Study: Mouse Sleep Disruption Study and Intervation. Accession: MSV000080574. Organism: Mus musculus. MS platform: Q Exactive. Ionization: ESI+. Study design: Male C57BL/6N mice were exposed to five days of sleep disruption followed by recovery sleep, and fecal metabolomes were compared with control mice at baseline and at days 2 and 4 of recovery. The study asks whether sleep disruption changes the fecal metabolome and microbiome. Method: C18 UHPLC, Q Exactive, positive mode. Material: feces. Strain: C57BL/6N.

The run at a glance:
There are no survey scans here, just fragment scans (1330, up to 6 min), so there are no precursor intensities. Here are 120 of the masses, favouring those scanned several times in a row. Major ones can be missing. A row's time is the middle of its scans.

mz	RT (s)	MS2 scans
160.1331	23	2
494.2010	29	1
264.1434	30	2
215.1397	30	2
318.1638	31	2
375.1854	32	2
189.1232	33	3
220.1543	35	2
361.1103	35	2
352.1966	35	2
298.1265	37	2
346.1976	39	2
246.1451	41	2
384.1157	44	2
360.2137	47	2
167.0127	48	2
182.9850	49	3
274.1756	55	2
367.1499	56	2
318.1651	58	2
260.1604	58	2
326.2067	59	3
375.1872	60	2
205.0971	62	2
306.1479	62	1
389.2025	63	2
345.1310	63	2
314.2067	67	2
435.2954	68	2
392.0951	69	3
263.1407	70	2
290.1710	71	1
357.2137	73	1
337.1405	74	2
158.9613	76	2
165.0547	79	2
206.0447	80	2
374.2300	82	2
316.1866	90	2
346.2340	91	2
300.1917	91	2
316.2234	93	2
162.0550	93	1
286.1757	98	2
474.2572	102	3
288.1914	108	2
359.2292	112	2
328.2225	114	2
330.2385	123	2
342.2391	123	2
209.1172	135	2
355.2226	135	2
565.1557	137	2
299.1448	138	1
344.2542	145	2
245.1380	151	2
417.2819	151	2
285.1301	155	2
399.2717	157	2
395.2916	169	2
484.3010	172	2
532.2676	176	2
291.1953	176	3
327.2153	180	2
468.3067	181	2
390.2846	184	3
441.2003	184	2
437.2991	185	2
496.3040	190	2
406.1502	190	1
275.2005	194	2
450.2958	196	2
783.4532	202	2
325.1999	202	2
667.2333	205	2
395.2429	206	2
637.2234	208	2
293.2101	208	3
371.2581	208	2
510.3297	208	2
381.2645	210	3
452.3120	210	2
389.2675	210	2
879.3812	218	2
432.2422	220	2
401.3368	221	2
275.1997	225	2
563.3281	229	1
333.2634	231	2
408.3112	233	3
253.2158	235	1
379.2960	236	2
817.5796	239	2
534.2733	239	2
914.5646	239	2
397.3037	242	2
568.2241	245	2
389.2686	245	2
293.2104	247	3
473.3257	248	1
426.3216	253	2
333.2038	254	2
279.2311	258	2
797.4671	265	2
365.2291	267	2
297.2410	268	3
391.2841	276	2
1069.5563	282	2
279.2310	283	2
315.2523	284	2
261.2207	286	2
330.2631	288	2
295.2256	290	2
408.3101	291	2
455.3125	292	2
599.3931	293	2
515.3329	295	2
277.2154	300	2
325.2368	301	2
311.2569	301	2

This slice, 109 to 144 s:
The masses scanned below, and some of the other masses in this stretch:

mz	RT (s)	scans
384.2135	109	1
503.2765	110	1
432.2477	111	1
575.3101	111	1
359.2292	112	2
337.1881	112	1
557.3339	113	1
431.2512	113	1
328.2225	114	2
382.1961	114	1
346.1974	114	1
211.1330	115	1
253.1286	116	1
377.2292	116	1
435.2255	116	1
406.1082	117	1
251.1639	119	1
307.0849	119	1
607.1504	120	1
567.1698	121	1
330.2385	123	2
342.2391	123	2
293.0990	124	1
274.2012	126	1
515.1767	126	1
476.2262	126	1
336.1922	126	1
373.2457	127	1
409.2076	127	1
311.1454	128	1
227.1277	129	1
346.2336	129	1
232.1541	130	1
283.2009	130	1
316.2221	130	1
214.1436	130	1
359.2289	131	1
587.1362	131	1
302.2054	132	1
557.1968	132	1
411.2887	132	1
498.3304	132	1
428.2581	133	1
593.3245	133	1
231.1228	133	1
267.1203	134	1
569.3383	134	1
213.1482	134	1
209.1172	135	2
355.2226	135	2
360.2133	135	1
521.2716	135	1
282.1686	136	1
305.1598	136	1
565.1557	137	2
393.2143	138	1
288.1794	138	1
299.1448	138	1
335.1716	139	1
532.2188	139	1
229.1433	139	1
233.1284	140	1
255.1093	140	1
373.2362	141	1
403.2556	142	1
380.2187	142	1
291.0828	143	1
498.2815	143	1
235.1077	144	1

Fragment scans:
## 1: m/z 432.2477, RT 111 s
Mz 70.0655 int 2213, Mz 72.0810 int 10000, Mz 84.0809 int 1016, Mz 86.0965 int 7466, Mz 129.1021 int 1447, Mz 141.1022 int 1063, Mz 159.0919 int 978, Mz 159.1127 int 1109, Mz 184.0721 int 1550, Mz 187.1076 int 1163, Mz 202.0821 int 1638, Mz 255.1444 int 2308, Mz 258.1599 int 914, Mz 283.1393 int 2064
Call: C18H34N5O7+; most likely C18H33N5O7 as [M+H]+. No structure assigned.
Peak formulas, by exact mass: 70.0655 C4H8N+ | 72.0810 C4H10N+ | 84.0809 C5H10N+ | 86.0965 C5H12N+ | 129.1021 C6H13N2O+ | 141.1022 C7H13N2O+ | 159.0919 C10H11N2+ | 159.1127 C7H15N2O2+ | 187.1076 C8H15N2O3+ | 202.0821 C7H12N3O4+ | 258.1599 C15H20N3O+ | 283.1393 C12H19N4O4+

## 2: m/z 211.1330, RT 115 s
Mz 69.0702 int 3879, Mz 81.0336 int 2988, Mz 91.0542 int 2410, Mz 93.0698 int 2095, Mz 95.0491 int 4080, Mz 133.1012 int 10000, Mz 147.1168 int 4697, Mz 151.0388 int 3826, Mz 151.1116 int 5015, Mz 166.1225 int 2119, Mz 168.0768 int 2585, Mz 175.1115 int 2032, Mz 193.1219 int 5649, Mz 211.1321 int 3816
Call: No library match. Formula: undetermined. Neutral losses: H2O to 193.1219, 2 H2O to 175.1115, C2H4O2 to 151.1116, CH2O2 + H2O to 147.1168. Low-mass fragments fit 147.1168 C11H15+, 133.1012 C10H13+, 93.0698 C7H9+, 91.0542 C7H7+, 69.0702 C5H9+. Possible markers: 91.0542 (benzyl or tropylium).

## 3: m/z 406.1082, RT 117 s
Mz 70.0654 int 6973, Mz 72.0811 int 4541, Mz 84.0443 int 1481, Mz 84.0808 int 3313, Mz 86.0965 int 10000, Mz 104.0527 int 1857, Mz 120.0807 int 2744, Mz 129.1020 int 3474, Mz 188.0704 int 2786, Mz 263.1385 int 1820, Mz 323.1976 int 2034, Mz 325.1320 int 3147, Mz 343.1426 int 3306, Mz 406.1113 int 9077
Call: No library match. Formula: undetermined. Low-mass fragments fit 120.0807 C8H10N+, 86.0965 C5H12N+, 84.0808 C5H10N+, 84.0443 C4H6NO+, 72.0811 C4H10N+, 70.0654 C4H8N+. Possible markers: 120.0807 (phenylalanine immonium), 86.0965 (leucine or isoleucine immonium), 84.0808 (lysine or pipecolate immonium).

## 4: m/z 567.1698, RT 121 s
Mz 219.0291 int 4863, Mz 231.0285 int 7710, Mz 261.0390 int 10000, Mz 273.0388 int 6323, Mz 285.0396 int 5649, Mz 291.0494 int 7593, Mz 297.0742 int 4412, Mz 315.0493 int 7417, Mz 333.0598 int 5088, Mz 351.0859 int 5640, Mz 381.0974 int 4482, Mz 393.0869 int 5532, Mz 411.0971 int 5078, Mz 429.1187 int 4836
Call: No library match. Formula: undetermined.

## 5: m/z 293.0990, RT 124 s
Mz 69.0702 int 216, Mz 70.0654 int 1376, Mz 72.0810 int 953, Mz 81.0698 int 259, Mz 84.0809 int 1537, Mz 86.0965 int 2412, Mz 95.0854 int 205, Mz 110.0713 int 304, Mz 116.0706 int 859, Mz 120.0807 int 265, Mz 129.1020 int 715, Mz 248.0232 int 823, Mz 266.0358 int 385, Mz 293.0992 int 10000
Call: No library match. Formula: undetermined. Low-mass fragments fit 120.0807 C8H10N+, 116.0706 C5H10NO2+, 95.0854 C7H11+, 86.0965 C5H12N+, 84.0809 C5H10N+, 81.0698 C6H9+, 72.0810 C4H10N+, 70.0654 C4H8N+, 69.0702 C5H9+. Possible markers: 86.0965 (leucine or isoleucine immonium), 84.0809 (lysine or pipecolate immonium), 70.0654 (proline immonium).

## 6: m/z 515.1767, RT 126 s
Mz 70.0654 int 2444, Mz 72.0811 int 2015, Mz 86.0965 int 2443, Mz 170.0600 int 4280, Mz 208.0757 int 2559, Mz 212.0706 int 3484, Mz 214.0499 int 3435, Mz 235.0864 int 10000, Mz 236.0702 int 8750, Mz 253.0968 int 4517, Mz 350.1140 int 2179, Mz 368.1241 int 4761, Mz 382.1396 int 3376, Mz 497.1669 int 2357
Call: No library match. Candidate ion formulas, none certain: C24H27N4O9+, score 0.19. Neutral losses: H2O to 497.1669. Low-mass fragments fit 86.0965 C5H12N+, 72.0811 C4H10N+, 70.0654 C4H8N+. Possible markers: 86.0965 (leucine or isoleucine immonium), 70.0654 (proline immonium).

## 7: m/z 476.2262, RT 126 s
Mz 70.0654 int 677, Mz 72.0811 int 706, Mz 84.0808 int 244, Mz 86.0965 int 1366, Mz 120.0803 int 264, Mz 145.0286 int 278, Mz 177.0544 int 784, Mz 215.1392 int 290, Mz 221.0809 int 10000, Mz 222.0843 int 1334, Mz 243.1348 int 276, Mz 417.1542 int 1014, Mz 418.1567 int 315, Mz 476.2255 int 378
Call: Ion formula C25H34NO8+; adduct and structure open.
Peak formulas, by exact mass: 70.0654 C4H8N+ | 72.0811 C4H10N+ | 86.0965 C5H12N+ | 177.0544 C10H9O3+ | 221.0809 C12H13O4+ | 417.1542 C22H25O8+ | 476.2255 C25H34NO8+ precursor

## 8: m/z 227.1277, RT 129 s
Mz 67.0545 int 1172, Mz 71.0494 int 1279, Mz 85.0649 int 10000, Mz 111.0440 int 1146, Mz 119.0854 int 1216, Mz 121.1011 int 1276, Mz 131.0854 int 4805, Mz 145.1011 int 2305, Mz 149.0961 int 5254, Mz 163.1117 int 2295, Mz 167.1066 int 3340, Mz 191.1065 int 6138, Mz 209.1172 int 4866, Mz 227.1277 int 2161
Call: C12H18O4, [M+H]+: 12-hydroxyjasmonic acid or an isomer (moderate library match). O=C(O)CC1CCC(=O)C1CC=CCCO.
Peak formulas, by exact mass: 67.0545 C5H7+ | 71.0494 C4H7O+ | 85.0649 C5H9O+ | 111.0440 C6H7O2+ | 119.0854 C9H11+ | 131.0854 C10H11+ | 145.1011 C11H13+ | 149.0961 C10H13O+ | 163.1117 C11H15O+ | 167.1066 C10H15O2+ | 191.1065 C12H15O2+ | 209.1172 C12H17O3+ | 227.1277 C12H19O4+ precursor

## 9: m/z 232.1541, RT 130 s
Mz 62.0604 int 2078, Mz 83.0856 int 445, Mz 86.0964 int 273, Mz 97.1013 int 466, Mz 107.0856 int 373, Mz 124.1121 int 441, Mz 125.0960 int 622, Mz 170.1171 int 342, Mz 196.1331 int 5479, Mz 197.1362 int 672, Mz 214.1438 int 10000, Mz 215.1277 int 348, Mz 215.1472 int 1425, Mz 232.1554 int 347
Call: Ion formula C11H22NO4+; adduct and structure open.
Peak formulas, by exact mass: 62.0604 C2H8NO+ | 83.0856 C6H11+ | 97.1013 C7H13+ | 124.1121 C8H14N+ | 125.0960 C8H13O+ | 196.1331 C11H18NO2+ | 214.1438 C11H20NO3+ | 232.1554 C11H22NO4+ precursor

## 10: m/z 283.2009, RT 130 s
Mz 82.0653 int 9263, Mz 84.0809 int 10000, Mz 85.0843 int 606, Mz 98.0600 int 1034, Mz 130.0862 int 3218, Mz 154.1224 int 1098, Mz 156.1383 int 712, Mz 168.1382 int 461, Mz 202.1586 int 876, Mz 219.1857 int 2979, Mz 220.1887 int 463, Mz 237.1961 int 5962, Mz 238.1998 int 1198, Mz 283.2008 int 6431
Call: Ion formula C15H27N2O3+; adduct and structure open.
Peak formulas, by exact mass: 82.0653 C5H8N+ | 84.0809 C5H10N+ | 98.0600 C5H8NO+ | 130.0862 C6H12NO2+ | 154.1224 C9H16NO+ | 156.1383 C9H18NO+ | 168.1382 C10H18NO+ | 202.1586 C14H20N+ | 219.1857 C14H23N2+ | 237.1961 C14H25N2O+ | 283.2008 C15H27N2O3+ precursor

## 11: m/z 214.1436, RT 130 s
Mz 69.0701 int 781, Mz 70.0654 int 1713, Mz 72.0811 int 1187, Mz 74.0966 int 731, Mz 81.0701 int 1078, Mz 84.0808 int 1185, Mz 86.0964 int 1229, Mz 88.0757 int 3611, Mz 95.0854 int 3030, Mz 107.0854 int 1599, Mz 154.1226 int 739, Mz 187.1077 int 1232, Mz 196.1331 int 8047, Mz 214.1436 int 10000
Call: Ion formula C11H20NO3+; adduct and structure open.
Peak formulas, by exact mass: 69.0701 C5H9+ | 70.0654 C4H8N+ | 72.0811 C4H10N+ | 74.0966 C4H12N+ | 81.0701 C6H9+ | 84.0808 C5H10N+ | 86.0964 C5H12N+ | 88.0757 C4H10NO+ | 95.0854 C7H11+ | 107.0854 C8H11+ | 154.1226 C9H16NO+ | 196.1331 C11H18NO2+ | 214.1436 C11H20NO3+ precursor

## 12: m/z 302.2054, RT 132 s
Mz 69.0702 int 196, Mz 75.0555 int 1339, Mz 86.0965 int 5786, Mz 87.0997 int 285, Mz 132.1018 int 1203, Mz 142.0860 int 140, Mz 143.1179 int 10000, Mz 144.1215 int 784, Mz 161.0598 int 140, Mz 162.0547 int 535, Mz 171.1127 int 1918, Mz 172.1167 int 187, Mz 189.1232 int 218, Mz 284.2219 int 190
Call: C14H28N3O4+; most likely C14H27N3O4 as [M+H]+. No structure assigned.
Candidates for C14H27N3O4 [M+H]+, with the chance of each: Gly-Ile-Ile, CCC(C)C(NC(=O)C(NC(=O)CN)C(C)CC)C(=O)O 17% | Gly-Leu-Ile, CCC(C)C(NC(=O)C(CC(C)C)NC(=O)CN)C(=O)O 5% | Gly-Ile-Leu, CCC(C)C(NC(=O)CN)C(=O)NC(CC(C)C)C(=O)O 4% | other 74%
Peak formulas, by exact mass: 75.0555 C2H7N2O+ | 86.0965 C5H12N+ | 132.1018 C6H14NO2+ | 143.1179 C7H15N2O+ | 162.0547 C9H8NO2+ | 171.1127 C8H15N2O2+

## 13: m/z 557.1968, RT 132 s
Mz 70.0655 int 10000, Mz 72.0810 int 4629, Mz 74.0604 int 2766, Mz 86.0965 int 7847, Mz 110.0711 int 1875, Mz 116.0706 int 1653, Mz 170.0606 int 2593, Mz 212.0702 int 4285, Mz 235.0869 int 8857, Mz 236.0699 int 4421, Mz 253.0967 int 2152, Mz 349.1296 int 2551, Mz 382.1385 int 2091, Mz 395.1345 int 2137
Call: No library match. Candidate ion formulas, none certain: C24H33N2O13+, score 0.12. Low-mass fragments fit 116.0706 C5H10NO2+, 86.0965 C5H12N+, 74.0604 C3H8NO+, 72.0810 C4H10N+, 70.0655 C4H8N+. Possible markers: 86.0965 (leucine or isoleucine immonium), 70.0655 (proline immonium).

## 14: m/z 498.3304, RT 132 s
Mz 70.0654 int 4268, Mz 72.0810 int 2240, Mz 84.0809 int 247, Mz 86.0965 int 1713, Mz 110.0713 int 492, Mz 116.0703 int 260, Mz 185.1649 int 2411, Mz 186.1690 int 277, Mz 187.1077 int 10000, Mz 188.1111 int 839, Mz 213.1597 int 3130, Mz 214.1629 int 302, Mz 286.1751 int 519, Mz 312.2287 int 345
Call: C24H44N5O6+; most likely C24H43N5O6 as [M+H]+. No structure assigned.
Peak formulas, by exact mass: 70.0654 C4H8N+ | 72.0810 C4H10N+ | 86.0965 C5H12N+ | 110.0713 C5H8N3+ | 185.1649 C10H21N2O+ | 187.1077 C8H15N2O3+ | 213.1597 C11H21N2O2+ | 286.1751 C13H24N3O4+

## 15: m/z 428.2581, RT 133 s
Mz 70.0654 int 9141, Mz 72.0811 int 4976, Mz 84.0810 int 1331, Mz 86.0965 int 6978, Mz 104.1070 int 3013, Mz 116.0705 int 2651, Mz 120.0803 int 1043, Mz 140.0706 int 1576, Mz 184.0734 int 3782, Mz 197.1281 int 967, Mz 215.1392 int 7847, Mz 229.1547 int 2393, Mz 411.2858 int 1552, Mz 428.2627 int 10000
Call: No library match. Formula: undetermined. Low-mass fragments fit 120.0803 C8H10N+, 116.0705 C5H10NO2+, 104.1070 C5H14NO+, 86.0965 C5H12N+, 84.0810 C5H10N+, 72.0811 C4H10N+, 70.0654 C4H8N+. Possible markers: 104.1070 (choline), 70.0654 (proline immonium).

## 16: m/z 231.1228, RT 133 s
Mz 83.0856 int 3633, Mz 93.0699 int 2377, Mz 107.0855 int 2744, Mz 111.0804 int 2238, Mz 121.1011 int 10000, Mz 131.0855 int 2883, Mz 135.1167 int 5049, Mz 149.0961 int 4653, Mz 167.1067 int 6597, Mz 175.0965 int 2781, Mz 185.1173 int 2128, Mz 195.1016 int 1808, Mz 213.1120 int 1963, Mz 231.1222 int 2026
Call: Ion formula C11H19O5+; adduct and structure open.
Peak formulas, by exact mass: 83.0856 C6H11+ | 93.0699 C7H9+ | 107.0855 C8H11+ | 111.0804 C7H11O+ | 121.1011 C9H13+ | 131.0855 C10H11+ | 135.1167 C10H15+ | 149.0961 C10H13O+ | 167.1067 C10H15O2+ | 175.0965 C8H15O4+ | 185.1173 C10H17O3+ | 195.1016 C11H15O3+ | 213.1120 C11H17O4+ | 231.1222 C11H19O5+ precursor

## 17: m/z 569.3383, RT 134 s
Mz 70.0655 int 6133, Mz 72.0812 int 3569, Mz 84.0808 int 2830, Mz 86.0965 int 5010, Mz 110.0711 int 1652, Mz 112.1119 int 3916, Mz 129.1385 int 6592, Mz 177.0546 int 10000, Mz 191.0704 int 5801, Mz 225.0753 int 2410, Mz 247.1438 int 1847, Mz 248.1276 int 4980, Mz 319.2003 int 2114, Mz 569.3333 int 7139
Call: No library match. Formula: undetermined. Low-mass fragments fit 129.1385 C7H17N2+, 112.1119 C7H14N+, 86.0965 C5H12N+, 84.0808 C5H10N+, 72.0812 C4H10N+, 70.0655 C4H8N+. Possible markers: 86.0965 (leucine or isoleucine immonium), 84.0808 (lysine or pipecolate immonium), 70.0655 (proline immonium).

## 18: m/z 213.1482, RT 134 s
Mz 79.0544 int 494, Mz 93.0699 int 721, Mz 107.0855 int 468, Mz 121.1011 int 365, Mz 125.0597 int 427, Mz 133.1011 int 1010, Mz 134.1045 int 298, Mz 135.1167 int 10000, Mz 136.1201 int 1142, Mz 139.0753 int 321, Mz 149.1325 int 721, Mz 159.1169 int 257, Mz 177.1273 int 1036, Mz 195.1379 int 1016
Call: Ion formula C12H21O3+; adduct and structure open.
Peak formulas, by exact mass: 79.0544 C6H7+ | 93.0699 C7H9+ | 107.0855 C8H11+ | 125.0597 C7H9O2+ | 133.1011 C10H13+ | 135.1167 C10H15+ | 149.1325 C11H17+ | 177.1273 C12H17O+ | 195.1379 C12H19O2+

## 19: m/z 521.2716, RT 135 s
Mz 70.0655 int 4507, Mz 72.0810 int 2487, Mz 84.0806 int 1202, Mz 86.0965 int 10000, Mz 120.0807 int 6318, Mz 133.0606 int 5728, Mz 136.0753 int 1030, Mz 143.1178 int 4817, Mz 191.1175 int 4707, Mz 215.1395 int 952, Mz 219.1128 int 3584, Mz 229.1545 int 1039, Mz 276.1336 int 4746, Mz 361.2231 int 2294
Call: C24H37N6O7+; most likely C24H36N6O7 as [M+H]+. No structure assigned. Likely class: Polypeptides.
Candidates for C24H36N6O7 [M+H]+, with the chance of each: CCC(C)C(NC(=O)CNC(=O)C(Cc1ccccc1)NC(=O)C(C)N)C(=O)NC(CC(N)=O)C(=O)O 45% | other 55%
Peak formulas, by exact mass: 70.0655 C4H8N+ | 72.0810 C4H10N+ | 84.0806 C5H10N+ | 86.0965 C5H12N+ | 120.0807 C8H10N+ | 133.0606 C4H9N2O3+ | 136.0753 C8H10NO+ | 143.1178 C7H15N2O+ | 191.1175 C11H15N2O+ | 215.1395 C10H19N2O3+ | 219.1128 C12H15N2O2+ | 229.1545 C11H21N2O3+ | 276.1336 C14H18N3O3+

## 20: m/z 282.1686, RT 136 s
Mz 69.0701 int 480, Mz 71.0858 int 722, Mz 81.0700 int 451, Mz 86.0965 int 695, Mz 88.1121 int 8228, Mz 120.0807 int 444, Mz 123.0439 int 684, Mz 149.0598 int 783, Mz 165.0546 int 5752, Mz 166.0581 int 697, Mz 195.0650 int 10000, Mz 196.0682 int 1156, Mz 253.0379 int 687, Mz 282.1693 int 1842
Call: C15H24NO4+; most likely C15H23NO4 as [M+H]+. No structure assigned.
Peak formulas, by exact mass: 69.0701 C5H9+ | 71.0858 C5H11+ | 81.0700 C6H9+ | 86.0965 C5H12N+ | 88.1121 C5H14N+ | 120.0807 C8H10N+ | 123.0439 C7H7O2+ | 149.0598 C9H9O2+ | 165.0546 C9H9O3+ | 195.0650 C10H11O4+ | 282.1693 C15H24NO4+ precursor

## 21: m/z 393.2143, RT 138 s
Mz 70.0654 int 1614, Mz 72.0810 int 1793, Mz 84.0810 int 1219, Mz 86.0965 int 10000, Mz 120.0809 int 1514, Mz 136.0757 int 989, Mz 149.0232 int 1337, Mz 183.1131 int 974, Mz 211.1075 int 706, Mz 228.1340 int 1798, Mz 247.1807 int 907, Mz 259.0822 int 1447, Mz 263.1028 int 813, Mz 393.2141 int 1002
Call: C19H29N4O5+; most likely C19H28N4O5 as [M+H]+. No structure assigned.
Peak formulas, by exact mass: 70.0654 C4H8N+ | 72.0810 C4H10N+ | 84.0810 C5H10N+ | 86.0965 C5H12N+ | 120.0809 C8H10N+ | 136.0757 C8H10NO+ | 149.0232 C8H5O3+ | 183.1131 C9H15N2O2+ | 211.1075 C10H15N2O3+ | 228.1340 C10H18N3O3+ | 247.1807 C15H23N2O+ | 259.0822 C14H13NO4+• | 263.1028 C13H15N2O4+ | 393.2141 C19H29N4O5+ precursor

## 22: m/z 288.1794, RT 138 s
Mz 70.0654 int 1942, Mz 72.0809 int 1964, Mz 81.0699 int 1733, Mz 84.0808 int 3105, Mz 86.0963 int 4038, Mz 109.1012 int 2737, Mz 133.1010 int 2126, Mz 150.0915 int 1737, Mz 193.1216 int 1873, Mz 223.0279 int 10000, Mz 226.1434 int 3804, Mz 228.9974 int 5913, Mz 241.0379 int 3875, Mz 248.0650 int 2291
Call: C14H26NO5+; most likely C14H25NO5 as [M+H]+. No structure assigned. Likely class: Carboxylic acids and derivatives. A better scan would help confirm this.
Peak formulas, by exact mass: 70.0654 C4H8N+ | 72.0809 C4H10N+ | 81.0699 C6H9+ | 84.0808 C5H10N+ | 86.0963 C5H12N+ | 109.1012 C8H13+ | 133.1010 C10H13+ | 150.0915 C9H12NO+ | 193.1216 C12H17O2+ | 226.1434 C12H20NO3+

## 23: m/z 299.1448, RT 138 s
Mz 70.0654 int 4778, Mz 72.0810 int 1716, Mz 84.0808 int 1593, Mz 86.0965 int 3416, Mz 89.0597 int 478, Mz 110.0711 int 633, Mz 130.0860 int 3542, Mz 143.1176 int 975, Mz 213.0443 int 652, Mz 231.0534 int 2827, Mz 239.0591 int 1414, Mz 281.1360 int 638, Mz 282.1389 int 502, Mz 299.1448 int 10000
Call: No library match. Candidate ion formulas, none certain: C10H23N2O8+, score 0.19. Low-mass fragments fit 89.0597 C4H9O2+, 86.0965 C5H12N+, 84.0808 C5H10N+, 72.0810 C4H10N+, 70.0654 C4H8N+. Possible markers: 86.0965 (leucine or isoleucine immonium), 84.0808 (lysine or pipecolate immonium), 70.0654 (proline immonium).

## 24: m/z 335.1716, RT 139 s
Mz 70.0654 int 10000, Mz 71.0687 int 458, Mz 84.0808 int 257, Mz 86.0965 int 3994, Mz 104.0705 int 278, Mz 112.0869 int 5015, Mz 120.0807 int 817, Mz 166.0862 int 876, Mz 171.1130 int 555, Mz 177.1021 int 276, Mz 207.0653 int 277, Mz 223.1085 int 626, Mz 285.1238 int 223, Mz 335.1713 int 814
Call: Tentative composition C16H23N4O4+.
Peak formulas, by exact mass: 70.0654 C4H8N+ | 86.0965 C5H12N+ | 112.0869 C5H10N3+ | 120.0807 C8H10N+ | 166.0862 C9H12NO2+ | 171.1130 C8H15N2O2+ | 223.1085 C11H15N2O3+ | 335.1713 C16H23N4O4+ precursor

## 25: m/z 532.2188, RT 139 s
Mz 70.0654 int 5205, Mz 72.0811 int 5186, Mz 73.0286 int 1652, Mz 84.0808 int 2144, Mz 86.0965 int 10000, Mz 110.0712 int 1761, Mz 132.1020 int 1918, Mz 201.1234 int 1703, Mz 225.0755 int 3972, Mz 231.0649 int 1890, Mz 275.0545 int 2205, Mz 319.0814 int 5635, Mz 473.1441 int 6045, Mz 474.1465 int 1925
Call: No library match. Formula: undetermined. Neutral losses: C3H9N to 473.1441. Low-mass fragments fit 86.0965 C5H12N+, 84.0808 C5H10N+, 73.0286 C3H5O2+, 72.0811 C4H10N+, 70.0654 C4H8N+. Possible markers: 86.0965 (leucine or isoleucine immonium), 84.0808 (lysine or pipecolate immonium), 70.0654 (proline immonium).

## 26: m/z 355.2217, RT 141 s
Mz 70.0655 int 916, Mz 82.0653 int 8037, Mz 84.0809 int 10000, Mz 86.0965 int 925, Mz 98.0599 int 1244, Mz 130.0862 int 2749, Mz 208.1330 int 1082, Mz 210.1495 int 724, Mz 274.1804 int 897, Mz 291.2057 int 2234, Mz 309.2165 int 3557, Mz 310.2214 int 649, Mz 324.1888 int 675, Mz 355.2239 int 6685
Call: Level 4: C18H31N2O5+.
Peak formulas, by exact mass: 70.0655 C4H8N+ | 82.0653 C5H8N+ | 84.0809 C5H10N+ | 86.0965 C5H12N+ | 98.0599 C5H8NO+ | 130.0862 C6H12NO2+ | 208.1330 C12H18NO2+ | 210.1495 C12H20NO2+ | 274.1804 C17H24NO2+ | 291.2057 C17H27N2O2+ | 309.2165 C17H29N2O3+ | 355.2239 C18H31N2O5+ precursor

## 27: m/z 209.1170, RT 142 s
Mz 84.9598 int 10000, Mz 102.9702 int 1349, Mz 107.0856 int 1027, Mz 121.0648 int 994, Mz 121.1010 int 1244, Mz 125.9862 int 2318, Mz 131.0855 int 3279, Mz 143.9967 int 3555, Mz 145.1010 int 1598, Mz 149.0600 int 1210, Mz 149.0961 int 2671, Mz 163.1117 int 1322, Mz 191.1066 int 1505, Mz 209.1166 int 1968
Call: Ion formula C12H17O3+; adduct and structure open. Much of the strong signal is not assigned to this ion.

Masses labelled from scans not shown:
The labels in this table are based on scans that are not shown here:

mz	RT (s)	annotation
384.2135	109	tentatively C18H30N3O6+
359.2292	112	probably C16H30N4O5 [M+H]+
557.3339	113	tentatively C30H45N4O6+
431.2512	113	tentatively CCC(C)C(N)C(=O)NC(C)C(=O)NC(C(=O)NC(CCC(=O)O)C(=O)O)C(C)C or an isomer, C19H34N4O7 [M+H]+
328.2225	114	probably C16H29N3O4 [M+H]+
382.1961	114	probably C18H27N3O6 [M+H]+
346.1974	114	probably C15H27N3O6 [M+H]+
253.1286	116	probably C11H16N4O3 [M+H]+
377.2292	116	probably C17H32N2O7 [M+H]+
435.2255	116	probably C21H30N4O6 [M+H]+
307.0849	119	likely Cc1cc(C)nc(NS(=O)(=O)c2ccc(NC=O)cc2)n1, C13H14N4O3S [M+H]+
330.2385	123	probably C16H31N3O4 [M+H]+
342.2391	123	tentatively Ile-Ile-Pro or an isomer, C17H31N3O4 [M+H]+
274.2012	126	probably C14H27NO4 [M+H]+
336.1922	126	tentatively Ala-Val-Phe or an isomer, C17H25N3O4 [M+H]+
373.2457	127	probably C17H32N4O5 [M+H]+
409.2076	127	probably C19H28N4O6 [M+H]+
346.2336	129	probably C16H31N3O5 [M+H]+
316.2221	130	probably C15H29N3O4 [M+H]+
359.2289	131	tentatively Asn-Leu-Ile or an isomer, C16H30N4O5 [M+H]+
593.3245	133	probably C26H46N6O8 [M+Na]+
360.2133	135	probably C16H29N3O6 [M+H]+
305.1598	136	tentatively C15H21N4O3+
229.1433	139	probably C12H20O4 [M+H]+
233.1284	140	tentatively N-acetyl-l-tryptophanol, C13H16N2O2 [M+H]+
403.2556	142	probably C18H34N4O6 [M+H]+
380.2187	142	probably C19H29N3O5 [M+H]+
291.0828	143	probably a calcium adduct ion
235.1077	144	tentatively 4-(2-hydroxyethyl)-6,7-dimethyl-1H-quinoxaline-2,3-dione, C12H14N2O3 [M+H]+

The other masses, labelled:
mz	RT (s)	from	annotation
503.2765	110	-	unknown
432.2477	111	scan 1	probably C18H33N5O7 [M+H]+
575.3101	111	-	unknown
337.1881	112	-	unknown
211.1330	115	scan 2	unknown
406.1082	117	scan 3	unknown
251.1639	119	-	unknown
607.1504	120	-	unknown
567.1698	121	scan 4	unknown
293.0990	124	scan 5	unknown
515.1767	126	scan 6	unknown
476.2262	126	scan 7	C25H34NO8+
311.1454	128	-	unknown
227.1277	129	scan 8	tentatively 12-hydroxyjasmonic acid or an isomer, C12H18O4 [M+H]+
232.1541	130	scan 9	C11H22NO4+
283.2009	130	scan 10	C15H27N2O3+
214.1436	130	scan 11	C11H20NO3+
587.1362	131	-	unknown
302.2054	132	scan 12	probably C14H27N3O4 [M+H]+
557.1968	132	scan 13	unknown
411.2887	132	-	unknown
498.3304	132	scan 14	probably C24H43N5O6 [M+H]+
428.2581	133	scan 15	unknown
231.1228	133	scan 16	C11H19O5+
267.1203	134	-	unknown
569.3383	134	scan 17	unknown
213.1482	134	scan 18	C12H21O3+
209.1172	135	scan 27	probably C12H17O3+ (the spectrum may be mixed)
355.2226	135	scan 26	C18H31N2O5+
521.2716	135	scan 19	probably C24H36N6O7 [M+H]+
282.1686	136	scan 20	probably C15H23NO4 [M+H]+
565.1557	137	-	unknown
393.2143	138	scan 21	probably C19H28N4O5 [M+H]+
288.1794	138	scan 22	probably C14H25NO5 [M+H]+
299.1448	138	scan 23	unknown
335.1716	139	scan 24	tentatively C16H23N4O4+
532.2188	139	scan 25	unknown
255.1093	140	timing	probably [M+Na]+ of the molecule that gives 233.1284 (tentatively N-acetyl-l-tryptophanol)
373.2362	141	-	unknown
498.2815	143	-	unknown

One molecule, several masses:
- At 140 s, 2 masses probably come from one molecule, tentatively N-acetyl-l-tryptophanol (C13H16N2O2): 233.1284 [M+H]+ and 255.1093 [M+Na]+.